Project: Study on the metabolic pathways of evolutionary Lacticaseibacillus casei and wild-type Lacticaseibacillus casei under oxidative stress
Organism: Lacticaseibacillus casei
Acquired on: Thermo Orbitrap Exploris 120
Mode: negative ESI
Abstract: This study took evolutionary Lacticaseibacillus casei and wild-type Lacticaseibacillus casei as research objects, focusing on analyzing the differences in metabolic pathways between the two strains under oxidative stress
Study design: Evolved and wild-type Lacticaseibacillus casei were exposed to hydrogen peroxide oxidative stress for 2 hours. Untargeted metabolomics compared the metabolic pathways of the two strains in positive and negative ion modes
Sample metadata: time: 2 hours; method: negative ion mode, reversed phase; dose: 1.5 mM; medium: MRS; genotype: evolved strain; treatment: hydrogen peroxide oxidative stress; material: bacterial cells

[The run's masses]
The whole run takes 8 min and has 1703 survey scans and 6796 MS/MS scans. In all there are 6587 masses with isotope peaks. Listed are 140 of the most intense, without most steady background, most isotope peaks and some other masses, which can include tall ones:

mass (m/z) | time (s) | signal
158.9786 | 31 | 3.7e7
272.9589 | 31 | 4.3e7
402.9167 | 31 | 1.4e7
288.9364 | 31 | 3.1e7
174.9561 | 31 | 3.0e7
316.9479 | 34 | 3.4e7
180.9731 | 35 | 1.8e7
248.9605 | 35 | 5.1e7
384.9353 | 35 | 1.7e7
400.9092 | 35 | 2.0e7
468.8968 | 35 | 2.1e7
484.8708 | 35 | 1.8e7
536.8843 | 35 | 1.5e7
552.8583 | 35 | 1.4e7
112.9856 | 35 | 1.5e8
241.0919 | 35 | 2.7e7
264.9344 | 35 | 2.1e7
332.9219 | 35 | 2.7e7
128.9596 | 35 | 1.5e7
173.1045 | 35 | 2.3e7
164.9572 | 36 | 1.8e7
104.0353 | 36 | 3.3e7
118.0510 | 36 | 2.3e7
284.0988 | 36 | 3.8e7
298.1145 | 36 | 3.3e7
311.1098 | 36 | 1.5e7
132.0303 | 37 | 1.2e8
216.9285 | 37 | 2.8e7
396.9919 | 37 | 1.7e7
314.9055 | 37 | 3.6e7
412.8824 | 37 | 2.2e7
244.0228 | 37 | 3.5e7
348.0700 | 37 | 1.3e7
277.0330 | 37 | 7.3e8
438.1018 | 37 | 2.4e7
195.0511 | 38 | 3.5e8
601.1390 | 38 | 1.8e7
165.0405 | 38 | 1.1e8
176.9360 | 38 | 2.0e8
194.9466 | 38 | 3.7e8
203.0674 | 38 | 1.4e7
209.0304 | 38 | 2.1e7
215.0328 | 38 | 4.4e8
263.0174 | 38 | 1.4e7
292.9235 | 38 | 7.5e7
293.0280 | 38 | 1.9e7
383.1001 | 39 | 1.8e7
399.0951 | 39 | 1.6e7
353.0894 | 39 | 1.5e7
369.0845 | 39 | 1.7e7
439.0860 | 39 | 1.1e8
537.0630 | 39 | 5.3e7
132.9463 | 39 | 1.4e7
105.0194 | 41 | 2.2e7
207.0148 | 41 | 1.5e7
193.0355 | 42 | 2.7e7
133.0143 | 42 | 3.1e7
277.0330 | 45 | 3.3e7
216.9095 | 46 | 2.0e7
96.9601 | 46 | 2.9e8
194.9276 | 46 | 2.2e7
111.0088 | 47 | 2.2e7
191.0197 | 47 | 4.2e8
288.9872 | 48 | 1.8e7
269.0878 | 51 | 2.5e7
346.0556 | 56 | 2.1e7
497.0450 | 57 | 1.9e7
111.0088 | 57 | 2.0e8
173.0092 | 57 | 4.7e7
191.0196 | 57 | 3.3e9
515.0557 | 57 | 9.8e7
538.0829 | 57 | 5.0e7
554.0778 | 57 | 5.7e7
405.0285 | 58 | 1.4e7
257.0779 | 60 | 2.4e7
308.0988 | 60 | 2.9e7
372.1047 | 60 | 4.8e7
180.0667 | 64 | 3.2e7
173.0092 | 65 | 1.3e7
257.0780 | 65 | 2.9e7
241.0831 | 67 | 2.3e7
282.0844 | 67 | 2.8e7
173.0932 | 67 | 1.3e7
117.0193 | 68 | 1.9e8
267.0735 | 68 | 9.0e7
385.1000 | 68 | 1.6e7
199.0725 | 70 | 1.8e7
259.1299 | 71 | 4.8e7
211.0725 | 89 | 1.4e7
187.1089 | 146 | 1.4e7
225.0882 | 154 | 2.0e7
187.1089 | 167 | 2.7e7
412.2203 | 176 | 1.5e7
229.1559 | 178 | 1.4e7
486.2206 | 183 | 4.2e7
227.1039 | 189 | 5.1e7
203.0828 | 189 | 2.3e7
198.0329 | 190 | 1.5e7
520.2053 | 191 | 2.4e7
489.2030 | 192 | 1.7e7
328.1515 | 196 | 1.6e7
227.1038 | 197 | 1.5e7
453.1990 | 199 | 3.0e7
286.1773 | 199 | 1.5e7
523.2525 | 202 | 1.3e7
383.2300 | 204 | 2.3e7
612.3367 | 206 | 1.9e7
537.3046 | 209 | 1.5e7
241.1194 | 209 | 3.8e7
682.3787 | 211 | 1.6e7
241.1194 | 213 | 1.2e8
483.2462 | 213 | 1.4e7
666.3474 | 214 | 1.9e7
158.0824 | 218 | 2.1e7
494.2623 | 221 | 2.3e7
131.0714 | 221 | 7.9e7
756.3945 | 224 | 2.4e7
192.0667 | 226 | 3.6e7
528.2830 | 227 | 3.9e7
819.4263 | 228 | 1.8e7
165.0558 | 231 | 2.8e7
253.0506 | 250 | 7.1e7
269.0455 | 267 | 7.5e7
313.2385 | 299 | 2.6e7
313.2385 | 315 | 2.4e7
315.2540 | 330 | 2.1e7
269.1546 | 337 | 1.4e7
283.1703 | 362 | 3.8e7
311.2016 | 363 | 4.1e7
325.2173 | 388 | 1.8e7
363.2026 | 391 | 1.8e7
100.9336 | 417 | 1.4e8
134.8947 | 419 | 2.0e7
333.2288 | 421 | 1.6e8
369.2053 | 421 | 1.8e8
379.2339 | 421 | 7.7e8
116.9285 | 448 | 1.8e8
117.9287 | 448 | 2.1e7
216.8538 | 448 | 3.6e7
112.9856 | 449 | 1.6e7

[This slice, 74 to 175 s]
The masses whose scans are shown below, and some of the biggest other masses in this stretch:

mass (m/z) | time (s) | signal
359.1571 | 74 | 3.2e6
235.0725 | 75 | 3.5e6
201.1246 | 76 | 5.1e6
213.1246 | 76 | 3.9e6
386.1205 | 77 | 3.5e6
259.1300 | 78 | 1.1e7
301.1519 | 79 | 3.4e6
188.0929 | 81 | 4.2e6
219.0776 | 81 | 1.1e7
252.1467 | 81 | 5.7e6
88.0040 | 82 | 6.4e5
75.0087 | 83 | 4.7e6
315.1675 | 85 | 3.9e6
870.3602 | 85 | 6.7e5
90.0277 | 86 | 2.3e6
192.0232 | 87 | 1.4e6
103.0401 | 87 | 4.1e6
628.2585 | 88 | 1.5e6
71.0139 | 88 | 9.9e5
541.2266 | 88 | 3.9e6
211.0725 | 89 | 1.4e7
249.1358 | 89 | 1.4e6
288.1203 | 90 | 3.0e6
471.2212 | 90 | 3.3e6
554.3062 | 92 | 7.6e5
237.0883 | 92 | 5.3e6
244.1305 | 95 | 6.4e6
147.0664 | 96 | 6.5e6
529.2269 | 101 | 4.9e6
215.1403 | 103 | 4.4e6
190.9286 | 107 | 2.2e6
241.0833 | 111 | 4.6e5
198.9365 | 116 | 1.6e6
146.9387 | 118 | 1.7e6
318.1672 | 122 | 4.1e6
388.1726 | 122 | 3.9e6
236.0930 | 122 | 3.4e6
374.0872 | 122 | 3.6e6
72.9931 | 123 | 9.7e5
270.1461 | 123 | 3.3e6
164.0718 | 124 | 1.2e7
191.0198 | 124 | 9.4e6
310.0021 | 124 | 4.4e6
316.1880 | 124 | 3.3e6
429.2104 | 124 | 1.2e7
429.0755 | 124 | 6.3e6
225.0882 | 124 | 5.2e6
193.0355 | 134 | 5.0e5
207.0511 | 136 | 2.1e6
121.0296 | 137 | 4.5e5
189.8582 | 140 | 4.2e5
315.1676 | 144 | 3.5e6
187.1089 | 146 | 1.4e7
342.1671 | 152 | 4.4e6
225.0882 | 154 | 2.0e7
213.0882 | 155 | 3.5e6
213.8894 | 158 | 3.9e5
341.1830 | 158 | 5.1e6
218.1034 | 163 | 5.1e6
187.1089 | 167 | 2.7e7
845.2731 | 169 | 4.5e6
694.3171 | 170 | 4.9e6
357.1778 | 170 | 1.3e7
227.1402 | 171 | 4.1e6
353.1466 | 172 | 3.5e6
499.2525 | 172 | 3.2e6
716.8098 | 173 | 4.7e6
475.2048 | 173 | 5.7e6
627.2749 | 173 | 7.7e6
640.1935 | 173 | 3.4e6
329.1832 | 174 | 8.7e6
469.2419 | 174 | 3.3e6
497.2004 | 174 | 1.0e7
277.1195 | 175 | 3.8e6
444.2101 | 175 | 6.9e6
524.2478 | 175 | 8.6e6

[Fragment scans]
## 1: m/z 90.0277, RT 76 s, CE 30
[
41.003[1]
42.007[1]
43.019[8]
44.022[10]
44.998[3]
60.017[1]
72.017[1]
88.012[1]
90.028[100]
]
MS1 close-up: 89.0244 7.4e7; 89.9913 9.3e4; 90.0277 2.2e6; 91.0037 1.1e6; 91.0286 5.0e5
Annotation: The ion is C3H5O3-. What was isolated is the M+1 isotope of that ion.

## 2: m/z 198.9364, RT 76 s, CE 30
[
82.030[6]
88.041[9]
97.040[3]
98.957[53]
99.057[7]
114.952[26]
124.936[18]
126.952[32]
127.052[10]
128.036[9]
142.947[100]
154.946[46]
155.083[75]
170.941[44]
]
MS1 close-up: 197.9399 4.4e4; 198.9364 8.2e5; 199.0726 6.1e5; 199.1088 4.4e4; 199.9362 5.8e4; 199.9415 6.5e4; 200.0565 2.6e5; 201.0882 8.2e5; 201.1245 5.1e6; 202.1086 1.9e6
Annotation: Likely inorganic or metal-containing ion. This scan alone may not settle the call. Estimated probability 0.78.

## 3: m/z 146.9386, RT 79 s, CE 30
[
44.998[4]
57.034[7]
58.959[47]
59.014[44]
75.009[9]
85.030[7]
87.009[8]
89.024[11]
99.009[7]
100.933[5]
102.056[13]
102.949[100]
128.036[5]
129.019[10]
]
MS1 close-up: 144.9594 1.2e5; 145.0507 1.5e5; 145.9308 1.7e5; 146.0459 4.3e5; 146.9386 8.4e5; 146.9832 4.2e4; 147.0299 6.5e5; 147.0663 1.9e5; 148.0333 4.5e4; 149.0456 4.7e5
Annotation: Likely iron adduct ion: FeC2H3O4-. Estimated probability 0.97. The spectrum may be mixed.

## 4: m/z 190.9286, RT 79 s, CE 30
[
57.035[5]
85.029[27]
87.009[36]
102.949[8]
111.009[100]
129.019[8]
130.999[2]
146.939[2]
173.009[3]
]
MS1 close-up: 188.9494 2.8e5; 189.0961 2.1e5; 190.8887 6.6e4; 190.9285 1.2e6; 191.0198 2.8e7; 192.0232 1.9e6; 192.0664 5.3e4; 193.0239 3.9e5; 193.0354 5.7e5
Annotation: No formula scored well. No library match. The spectrum may be mixed.

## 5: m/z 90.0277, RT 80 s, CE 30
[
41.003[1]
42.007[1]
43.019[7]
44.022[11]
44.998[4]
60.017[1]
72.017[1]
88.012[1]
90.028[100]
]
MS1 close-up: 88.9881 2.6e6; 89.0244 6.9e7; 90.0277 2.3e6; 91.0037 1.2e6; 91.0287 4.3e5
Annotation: The ion is C3H5O3-. What was isolated is the M+1 isotope of that ion.

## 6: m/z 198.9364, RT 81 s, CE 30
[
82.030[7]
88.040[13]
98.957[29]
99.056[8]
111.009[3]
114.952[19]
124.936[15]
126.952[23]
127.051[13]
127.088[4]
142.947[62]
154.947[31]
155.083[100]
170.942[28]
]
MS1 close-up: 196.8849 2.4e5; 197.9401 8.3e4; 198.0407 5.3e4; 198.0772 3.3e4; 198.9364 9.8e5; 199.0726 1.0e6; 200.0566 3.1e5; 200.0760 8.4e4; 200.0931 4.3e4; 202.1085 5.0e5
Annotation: Likely inorganic or metal-containing ion. This scan alone may not settle the call. Estimated probability 0.78. The spectrum may be mixed.

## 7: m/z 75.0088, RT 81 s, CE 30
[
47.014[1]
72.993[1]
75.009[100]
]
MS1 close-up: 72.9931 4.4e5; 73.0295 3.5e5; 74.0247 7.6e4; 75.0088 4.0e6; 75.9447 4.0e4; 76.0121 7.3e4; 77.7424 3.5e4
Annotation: The ion is C2H3O3-. May be an in-source fragment.

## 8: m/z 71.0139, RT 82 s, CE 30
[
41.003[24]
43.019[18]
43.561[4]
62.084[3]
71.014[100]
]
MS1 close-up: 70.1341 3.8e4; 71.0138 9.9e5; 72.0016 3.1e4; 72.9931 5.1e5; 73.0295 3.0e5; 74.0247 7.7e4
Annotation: The ion is C3H3O2-. Estimated probability 1.00.
Structure candidates for C3H4O2 [M-H]-, most likely first:
- Acrylic acid, C=CC(=O)O (10%)
- none of these (90%)
Fragment ions:
- 71.014: C3H3O2- precursor
- 43.019: C2H3O- (CO lost)
- 41.003: C2HO- (CH2O lost)

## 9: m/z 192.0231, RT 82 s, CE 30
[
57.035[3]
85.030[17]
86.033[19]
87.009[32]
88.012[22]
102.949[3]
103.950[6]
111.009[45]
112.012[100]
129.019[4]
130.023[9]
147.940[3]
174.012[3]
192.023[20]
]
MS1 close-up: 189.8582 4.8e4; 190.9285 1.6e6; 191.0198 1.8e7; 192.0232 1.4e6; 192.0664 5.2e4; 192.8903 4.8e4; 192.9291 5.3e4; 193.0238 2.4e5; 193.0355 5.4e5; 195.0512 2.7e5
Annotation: The ion is C6H7O7-. What was isolated is the M+1 isotope of that ion.

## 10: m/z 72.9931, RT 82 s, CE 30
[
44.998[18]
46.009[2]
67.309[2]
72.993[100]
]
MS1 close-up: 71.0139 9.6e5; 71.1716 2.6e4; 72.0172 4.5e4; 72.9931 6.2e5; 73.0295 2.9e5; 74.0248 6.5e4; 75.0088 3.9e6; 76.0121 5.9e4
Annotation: The ion is C2HO3-. This scan alone may not settle the call. Estimated probability 0.98.
Structure candidates for C2H2O3 [M-H]-, most likely first:
- glyoxylate, O=CC(=O)O (19%)
- none of these (81%)
Fragment ions:
- 72.993: C2HO3- precursor
- 44.998: CHO2- (CO lost)

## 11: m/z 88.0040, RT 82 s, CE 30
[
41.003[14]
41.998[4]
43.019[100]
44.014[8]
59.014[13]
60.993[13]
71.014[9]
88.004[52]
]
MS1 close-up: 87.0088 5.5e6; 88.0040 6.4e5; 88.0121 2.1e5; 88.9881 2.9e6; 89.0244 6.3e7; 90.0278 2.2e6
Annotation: Losses from the precursor: HCN to 60.993. Fragments with one fitting formula: 41.003 C2HO-. No formula scored well. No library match.

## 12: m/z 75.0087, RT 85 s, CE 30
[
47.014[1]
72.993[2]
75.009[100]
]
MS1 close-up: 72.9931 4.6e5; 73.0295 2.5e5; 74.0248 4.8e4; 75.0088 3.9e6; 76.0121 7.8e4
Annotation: The ion is C2H3O3-. May be an in-source fragment.

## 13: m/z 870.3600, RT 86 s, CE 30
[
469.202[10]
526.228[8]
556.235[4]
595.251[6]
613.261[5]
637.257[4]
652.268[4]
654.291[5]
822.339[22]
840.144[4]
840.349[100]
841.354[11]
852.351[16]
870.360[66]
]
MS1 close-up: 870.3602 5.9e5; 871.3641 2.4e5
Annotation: Losses from the precursor: H2O to 852.351, CH2O to 840.349. No formula scored well. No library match.

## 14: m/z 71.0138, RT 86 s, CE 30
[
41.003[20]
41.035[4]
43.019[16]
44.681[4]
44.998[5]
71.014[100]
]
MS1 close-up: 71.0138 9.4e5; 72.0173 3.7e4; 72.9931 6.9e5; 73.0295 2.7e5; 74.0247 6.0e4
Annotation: Tentatively Acrylic acid, C=CC(=O)O (C3H4O2, [M-H]-). Estimated probability 0.59.
Structure candidates for C3H4O2 [M-H]-, most likely first:
- Acrylic acid, C=CC(=O)O (59%)
- none of these (41%)
Fragment ions:
- 71.014: C3H3O2- precursor
- 44.998: CHO2- (C2H2 lost)
- 43.019: C2H3O- (CO lost)
- 41.003: C2HO- (CH2O lost)

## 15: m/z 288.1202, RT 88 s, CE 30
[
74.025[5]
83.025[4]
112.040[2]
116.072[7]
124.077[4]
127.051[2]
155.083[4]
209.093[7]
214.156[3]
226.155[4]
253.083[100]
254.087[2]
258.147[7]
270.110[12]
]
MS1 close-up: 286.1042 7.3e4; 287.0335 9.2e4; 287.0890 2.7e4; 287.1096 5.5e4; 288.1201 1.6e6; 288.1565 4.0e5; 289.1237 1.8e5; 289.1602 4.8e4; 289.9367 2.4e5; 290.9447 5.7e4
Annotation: [M-H]- of C11H19N3O6; a weak lead is Asp-Gly-Val, CC(C)C(NC(=O)CNC(=O)C(N)CC(=O)O)C(=O)O or something close to it. Estimated probability 0.67. Likely class: Polypeptides.
Fragment ions:
- 270.110: C11H16N3O5- (H2O lost)
- 253.083: C11H13N2O5- (H2O + NH3 lost)
- 209.093: C10H13N2O3- (CH5NO3 lost)
- 124.077: C7H10NO-
- 116.072: C5H10NO2-
- 74.025: C2H4NO2-

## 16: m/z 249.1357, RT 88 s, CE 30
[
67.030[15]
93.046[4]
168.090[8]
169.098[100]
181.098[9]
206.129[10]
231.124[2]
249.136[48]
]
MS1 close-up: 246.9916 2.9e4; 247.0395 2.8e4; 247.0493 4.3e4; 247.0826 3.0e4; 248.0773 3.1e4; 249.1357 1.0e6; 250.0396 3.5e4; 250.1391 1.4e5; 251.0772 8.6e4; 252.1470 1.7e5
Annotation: [M-H]- of C12H18N4O2; a weak lead is Cyclo(histidyl-leucyl), CC(C)CC1NC(=O)C(Cc2cnc[nH]2)NC1=O or something close to it. Estimated probability 0.66. Likely class: Carboxylic acids and derivatives.
Fragment ions:
- 249.136: C12H17N4O2- precursor
- 206.129: C11H16N3O- (HNCO lost)
- 181.098: C9H13N2O2- (C3H4N2 lost)
- 169.098: C8H13N2O2- (C4H4N2 lost)
- 67.030: C3H3N2-

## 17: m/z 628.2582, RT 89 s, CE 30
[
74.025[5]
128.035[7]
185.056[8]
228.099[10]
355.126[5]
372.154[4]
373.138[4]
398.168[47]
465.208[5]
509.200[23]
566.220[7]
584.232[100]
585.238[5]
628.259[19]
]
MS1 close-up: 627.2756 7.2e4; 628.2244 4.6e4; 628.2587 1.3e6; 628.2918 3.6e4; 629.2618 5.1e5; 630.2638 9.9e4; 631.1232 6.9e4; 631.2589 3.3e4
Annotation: C25H38N7O12-; most likely C25H39N7O12 as [M-H]-. No structure assigned. Estimated probability 0.88.
Fragment ions:
- 628.259: C25H38N7O12- precursor
- 584.232: C23H34N7O11- (C2H4O lost)
- 509.200: C21H29N6O9-
- 465.208: C19H33N2O11-
- 398.168: C16H24N5O7-
- 355.126: C14H19N4O7-
- 228.099: C9H14N3O4-
- 185.056: C7H9N2O4-
- 128.035: C5H6NO3-
- 74.025: C2H4NO2-

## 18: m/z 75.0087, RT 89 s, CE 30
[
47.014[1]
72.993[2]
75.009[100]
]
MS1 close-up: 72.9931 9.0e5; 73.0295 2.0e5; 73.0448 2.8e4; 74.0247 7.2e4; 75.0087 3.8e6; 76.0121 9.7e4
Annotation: The ion is C2H3O3-. May be an in-source fragment.

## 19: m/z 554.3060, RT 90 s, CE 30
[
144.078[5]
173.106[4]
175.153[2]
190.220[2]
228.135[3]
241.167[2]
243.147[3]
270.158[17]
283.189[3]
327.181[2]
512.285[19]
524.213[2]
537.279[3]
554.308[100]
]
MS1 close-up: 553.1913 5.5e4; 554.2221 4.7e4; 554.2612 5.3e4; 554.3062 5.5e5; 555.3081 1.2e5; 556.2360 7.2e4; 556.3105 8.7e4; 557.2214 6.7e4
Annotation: C23H40N9O7-; most likely C23H41N9O7 as [M-H]-. No structure assigned. Estimated probability 0.98. Likely class: Polypeptides.
Fragment ions:
- 554.308: C23H40N9O7- precursor
- 537.279: C23H37N8O7- (NH3 lost)
- 283.189: C12H23N6O2-
- 270.158: C11H20N5O3-
- 243.147: C10H19N4O3-
- 241.167: C11H21N4O2-
- 228.135: C10H18N3O3-
- 144.078: C5H10N3O2-

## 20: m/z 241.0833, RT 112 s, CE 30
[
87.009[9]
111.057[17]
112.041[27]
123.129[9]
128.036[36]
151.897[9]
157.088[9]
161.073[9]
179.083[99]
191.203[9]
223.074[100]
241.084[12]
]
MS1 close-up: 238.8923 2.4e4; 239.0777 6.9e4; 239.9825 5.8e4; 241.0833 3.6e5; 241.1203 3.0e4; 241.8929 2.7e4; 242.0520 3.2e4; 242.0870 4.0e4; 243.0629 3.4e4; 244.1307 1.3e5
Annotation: The ion is C10H13N2O5-. Estimated probability 1.00. Likely class: Carboxylic acids and derivatives.
Fragment ions:
- 241.084: C10H13N2O5- precursor
- 179.083: C9H11N2O2- (CH2O3 lost)
- 161.073: C9H9N2O- (CH4O4 lost)
- 157.088: C8H13O3- (C2N2O2 lost)
- 128.036: C5H6NO3-
- 112.041: C5H6NO2-
- 111.057: C5H7N2O-
- 87.009: C3H3O3-

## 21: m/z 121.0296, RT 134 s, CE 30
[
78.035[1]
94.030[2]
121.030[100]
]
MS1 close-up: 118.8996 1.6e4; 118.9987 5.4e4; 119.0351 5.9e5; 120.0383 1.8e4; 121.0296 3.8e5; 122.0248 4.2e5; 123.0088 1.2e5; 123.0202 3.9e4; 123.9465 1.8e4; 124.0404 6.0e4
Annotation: The ion is C7H5O2-. This scan alone may not settle the call.

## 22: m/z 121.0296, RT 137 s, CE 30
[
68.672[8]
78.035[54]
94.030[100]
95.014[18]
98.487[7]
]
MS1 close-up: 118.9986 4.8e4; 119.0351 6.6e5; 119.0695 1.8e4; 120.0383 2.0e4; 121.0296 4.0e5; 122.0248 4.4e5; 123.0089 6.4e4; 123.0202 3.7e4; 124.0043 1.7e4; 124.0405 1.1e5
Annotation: The ion is C7H5O2-. Much of the strong signal is not assigned to this ion.

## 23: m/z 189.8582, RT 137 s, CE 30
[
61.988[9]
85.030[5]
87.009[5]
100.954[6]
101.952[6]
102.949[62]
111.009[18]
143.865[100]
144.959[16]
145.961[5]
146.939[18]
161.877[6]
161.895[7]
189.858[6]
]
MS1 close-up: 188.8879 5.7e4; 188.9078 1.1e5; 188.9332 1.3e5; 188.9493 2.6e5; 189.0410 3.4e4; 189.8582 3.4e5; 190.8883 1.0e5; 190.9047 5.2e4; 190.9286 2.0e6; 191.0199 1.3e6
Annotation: Likely inorganic or metal-containing ion. Estimated probability 0.80.

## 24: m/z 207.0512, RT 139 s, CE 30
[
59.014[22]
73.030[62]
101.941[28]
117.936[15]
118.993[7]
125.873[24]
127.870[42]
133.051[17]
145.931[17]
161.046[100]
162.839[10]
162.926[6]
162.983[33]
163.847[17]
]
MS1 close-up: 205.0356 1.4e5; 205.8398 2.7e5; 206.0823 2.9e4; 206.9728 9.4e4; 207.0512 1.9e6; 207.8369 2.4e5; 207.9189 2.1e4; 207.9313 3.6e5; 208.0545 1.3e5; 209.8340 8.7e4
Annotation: The ion is C7H11O7-. This scan alone may not settle the call. Estimated probability 0.98.
Fragment ions:
- 161.046: C6H9O5- (CH2O2 lost)
- 133.051: C5H9O4- (C2H2O3 lost)
- 73.030: C3H5O2-
- 59.014: C2H3O2-

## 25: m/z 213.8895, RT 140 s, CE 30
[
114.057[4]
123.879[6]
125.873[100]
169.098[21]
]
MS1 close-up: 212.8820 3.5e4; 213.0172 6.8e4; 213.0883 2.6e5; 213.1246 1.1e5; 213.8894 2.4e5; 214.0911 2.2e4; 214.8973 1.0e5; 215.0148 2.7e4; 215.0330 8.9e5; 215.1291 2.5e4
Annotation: Likely inorganic or metal-containing ion. Estimated probability 0.65.

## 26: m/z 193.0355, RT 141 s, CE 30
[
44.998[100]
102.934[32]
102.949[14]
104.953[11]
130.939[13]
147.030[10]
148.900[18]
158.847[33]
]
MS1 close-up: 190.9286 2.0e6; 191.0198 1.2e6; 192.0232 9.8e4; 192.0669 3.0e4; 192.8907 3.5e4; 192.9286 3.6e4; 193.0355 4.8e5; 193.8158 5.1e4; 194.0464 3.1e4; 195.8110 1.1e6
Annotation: Best ion formula, uncertain: C6H9O7-. Much of the strong signal is not assigned to this ion.

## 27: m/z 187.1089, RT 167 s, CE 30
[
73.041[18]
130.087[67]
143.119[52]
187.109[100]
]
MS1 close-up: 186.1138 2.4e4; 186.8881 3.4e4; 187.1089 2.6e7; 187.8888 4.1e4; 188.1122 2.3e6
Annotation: [M-H]- of C8H16N2O3; a weak lead is Gly-Leu, CC(C)CC(NC(=O)CN)C(=O)O or something close to it. Estimated probability 0.60. Likely class: Carboxylic acids and derivatives.
Fragment ions:
- 187.109: C8H15N2O3- precursor
- 143.119: C7H15N2O- (CO2 lost)
- 130.087: C6H12NO2- (C2H3NO lost)
- 73.041: C2H5N2O-

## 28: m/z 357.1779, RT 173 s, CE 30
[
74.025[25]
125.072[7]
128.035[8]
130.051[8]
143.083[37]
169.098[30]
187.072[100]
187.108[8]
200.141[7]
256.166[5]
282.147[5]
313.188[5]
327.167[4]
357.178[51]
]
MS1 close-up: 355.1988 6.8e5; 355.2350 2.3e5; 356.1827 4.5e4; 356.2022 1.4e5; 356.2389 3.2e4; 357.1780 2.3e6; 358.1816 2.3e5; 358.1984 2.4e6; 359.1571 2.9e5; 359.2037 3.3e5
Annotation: The ion is C15H25N4O6-. Estimated probability 0.99. Likely class: Carboxylic acids and derivatives.
Fragment ions:
- 357.178: C15H25N4O6- precursor
- 327.167: C14H23N4O5- (CH2O lost)
- 313.188: C14H25N4O4- (CO2 lost)
- 282.147: C13H20N3O4- (C2H5NO2 lost)
- 256.166: C12H22N3O3-
- 200.141: C9H18N3O2-
- 187.108: C8H15N2O3-
- 187.072: C7H11N2O4-
- 169.098: C8H13N2O2-
- 143.083: C6H11N2O2-
- 130.051: C5H8NO3-
- 128.035: C5H6NO3-
- 125.072: C6H9N2O-
- 74.025: C2H4NO2-

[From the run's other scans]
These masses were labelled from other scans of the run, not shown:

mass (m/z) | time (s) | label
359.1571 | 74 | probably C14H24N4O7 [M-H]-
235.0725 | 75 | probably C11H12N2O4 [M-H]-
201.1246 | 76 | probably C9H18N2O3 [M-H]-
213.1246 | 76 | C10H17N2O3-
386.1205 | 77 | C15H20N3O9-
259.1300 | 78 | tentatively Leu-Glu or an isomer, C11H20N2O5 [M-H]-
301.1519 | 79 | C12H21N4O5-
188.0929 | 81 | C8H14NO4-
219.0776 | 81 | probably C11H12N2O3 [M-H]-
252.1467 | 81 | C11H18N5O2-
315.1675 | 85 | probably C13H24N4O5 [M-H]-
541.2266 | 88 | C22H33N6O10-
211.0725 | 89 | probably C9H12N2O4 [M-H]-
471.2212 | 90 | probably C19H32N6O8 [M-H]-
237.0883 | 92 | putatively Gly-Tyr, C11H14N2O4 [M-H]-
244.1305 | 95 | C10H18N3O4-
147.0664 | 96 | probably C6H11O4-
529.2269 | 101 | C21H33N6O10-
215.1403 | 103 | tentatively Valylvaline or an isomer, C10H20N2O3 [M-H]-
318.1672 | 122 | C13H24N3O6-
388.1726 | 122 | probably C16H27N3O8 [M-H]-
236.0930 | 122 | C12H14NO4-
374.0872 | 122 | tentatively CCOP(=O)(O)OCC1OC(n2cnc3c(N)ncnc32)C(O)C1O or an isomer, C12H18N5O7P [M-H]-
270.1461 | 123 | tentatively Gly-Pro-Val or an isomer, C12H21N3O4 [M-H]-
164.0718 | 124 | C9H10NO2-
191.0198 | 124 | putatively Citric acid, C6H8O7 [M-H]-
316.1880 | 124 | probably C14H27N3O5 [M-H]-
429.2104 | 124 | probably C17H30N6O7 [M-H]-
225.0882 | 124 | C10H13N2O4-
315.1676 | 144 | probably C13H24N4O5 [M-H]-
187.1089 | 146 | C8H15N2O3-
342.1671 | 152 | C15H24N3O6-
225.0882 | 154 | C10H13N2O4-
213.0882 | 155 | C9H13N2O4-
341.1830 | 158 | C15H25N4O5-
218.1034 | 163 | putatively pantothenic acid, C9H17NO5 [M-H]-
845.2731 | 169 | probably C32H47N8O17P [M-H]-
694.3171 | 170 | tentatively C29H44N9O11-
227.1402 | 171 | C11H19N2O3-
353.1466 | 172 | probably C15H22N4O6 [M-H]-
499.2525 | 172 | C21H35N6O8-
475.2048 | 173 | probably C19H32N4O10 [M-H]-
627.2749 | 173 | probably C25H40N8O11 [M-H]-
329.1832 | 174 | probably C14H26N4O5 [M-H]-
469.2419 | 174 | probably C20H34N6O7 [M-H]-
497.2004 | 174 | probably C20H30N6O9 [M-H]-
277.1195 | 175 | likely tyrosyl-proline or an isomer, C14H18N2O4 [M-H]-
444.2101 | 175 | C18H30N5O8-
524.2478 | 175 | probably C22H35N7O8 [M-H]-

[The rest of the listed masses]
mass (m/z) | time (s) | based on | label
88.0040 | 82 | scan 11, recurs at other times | unknown (perhaps background, or a peak's tail)
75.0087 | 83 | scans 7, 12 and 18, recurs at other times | probably C2H3O3- (perhaps background, or a peak's tail)
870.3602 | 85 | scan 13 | unknown
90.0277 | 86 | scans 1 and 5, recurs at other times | perhaps an isotope peak of C3H5O3- (perhaps background, or a peak's tail)
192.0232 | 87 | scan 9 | perhaps an isotope peak of C6H7O7-
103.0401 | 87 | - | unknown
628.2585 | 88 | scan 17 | probably C25H39N7O12 [M-H]-
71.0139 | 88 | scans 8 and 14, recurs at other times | tentatively Acrylic acid, C3H4O2 [M-H]- (perhaps background, or a peak's tail)
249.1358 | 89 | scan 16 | tentatively Cyclo(histidyl-leucyl) or an isomer, C12H18N4O2 [M-H]-
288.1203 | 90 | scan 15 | tentatively Asp-Gly-Val or an isomer, C11H19N3O6 [M-H]-
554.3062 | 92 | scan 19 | probably C23H41N9O7 [M-H]-
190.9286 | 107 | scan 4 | unknown
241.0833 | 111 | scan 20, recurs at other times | C10H13N2O5- (perhaps background, or a peak's tail)
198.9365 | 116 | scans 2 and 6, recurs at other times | probably an inorganic or metal-containing ion (perhaps background, or a peak's tail)
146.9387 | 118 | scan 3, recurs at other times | probably an iron adduct ion (perhaps background, or a peak's tail)
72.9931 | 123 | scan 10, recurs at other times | probably C2HO3- (perhaps background, or a peak's tail)
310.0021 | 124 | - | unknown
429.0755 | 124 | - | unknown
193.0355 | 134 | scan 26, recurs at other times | tentatively C6H9O7- (the spectrum may be mixed) (perhaps background, or a peak's tail)
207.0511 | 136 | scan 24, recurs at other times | probably C7H11O7- (perhaps background, or a peak's tail)
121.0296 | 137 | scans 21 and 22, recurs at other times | probably C7H5O2- (perhaps background, or a peak's tail)
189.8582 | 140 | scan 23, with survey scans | probably an isotope peak of 187.8611
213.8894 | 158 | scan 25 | probably an inorganic or metal-containing ion
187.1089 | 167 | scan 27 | tentatively Gly-Leu or an isomer, C8H16N2O3 [M-H]-
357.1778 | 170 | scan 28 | C15H25N4O6-
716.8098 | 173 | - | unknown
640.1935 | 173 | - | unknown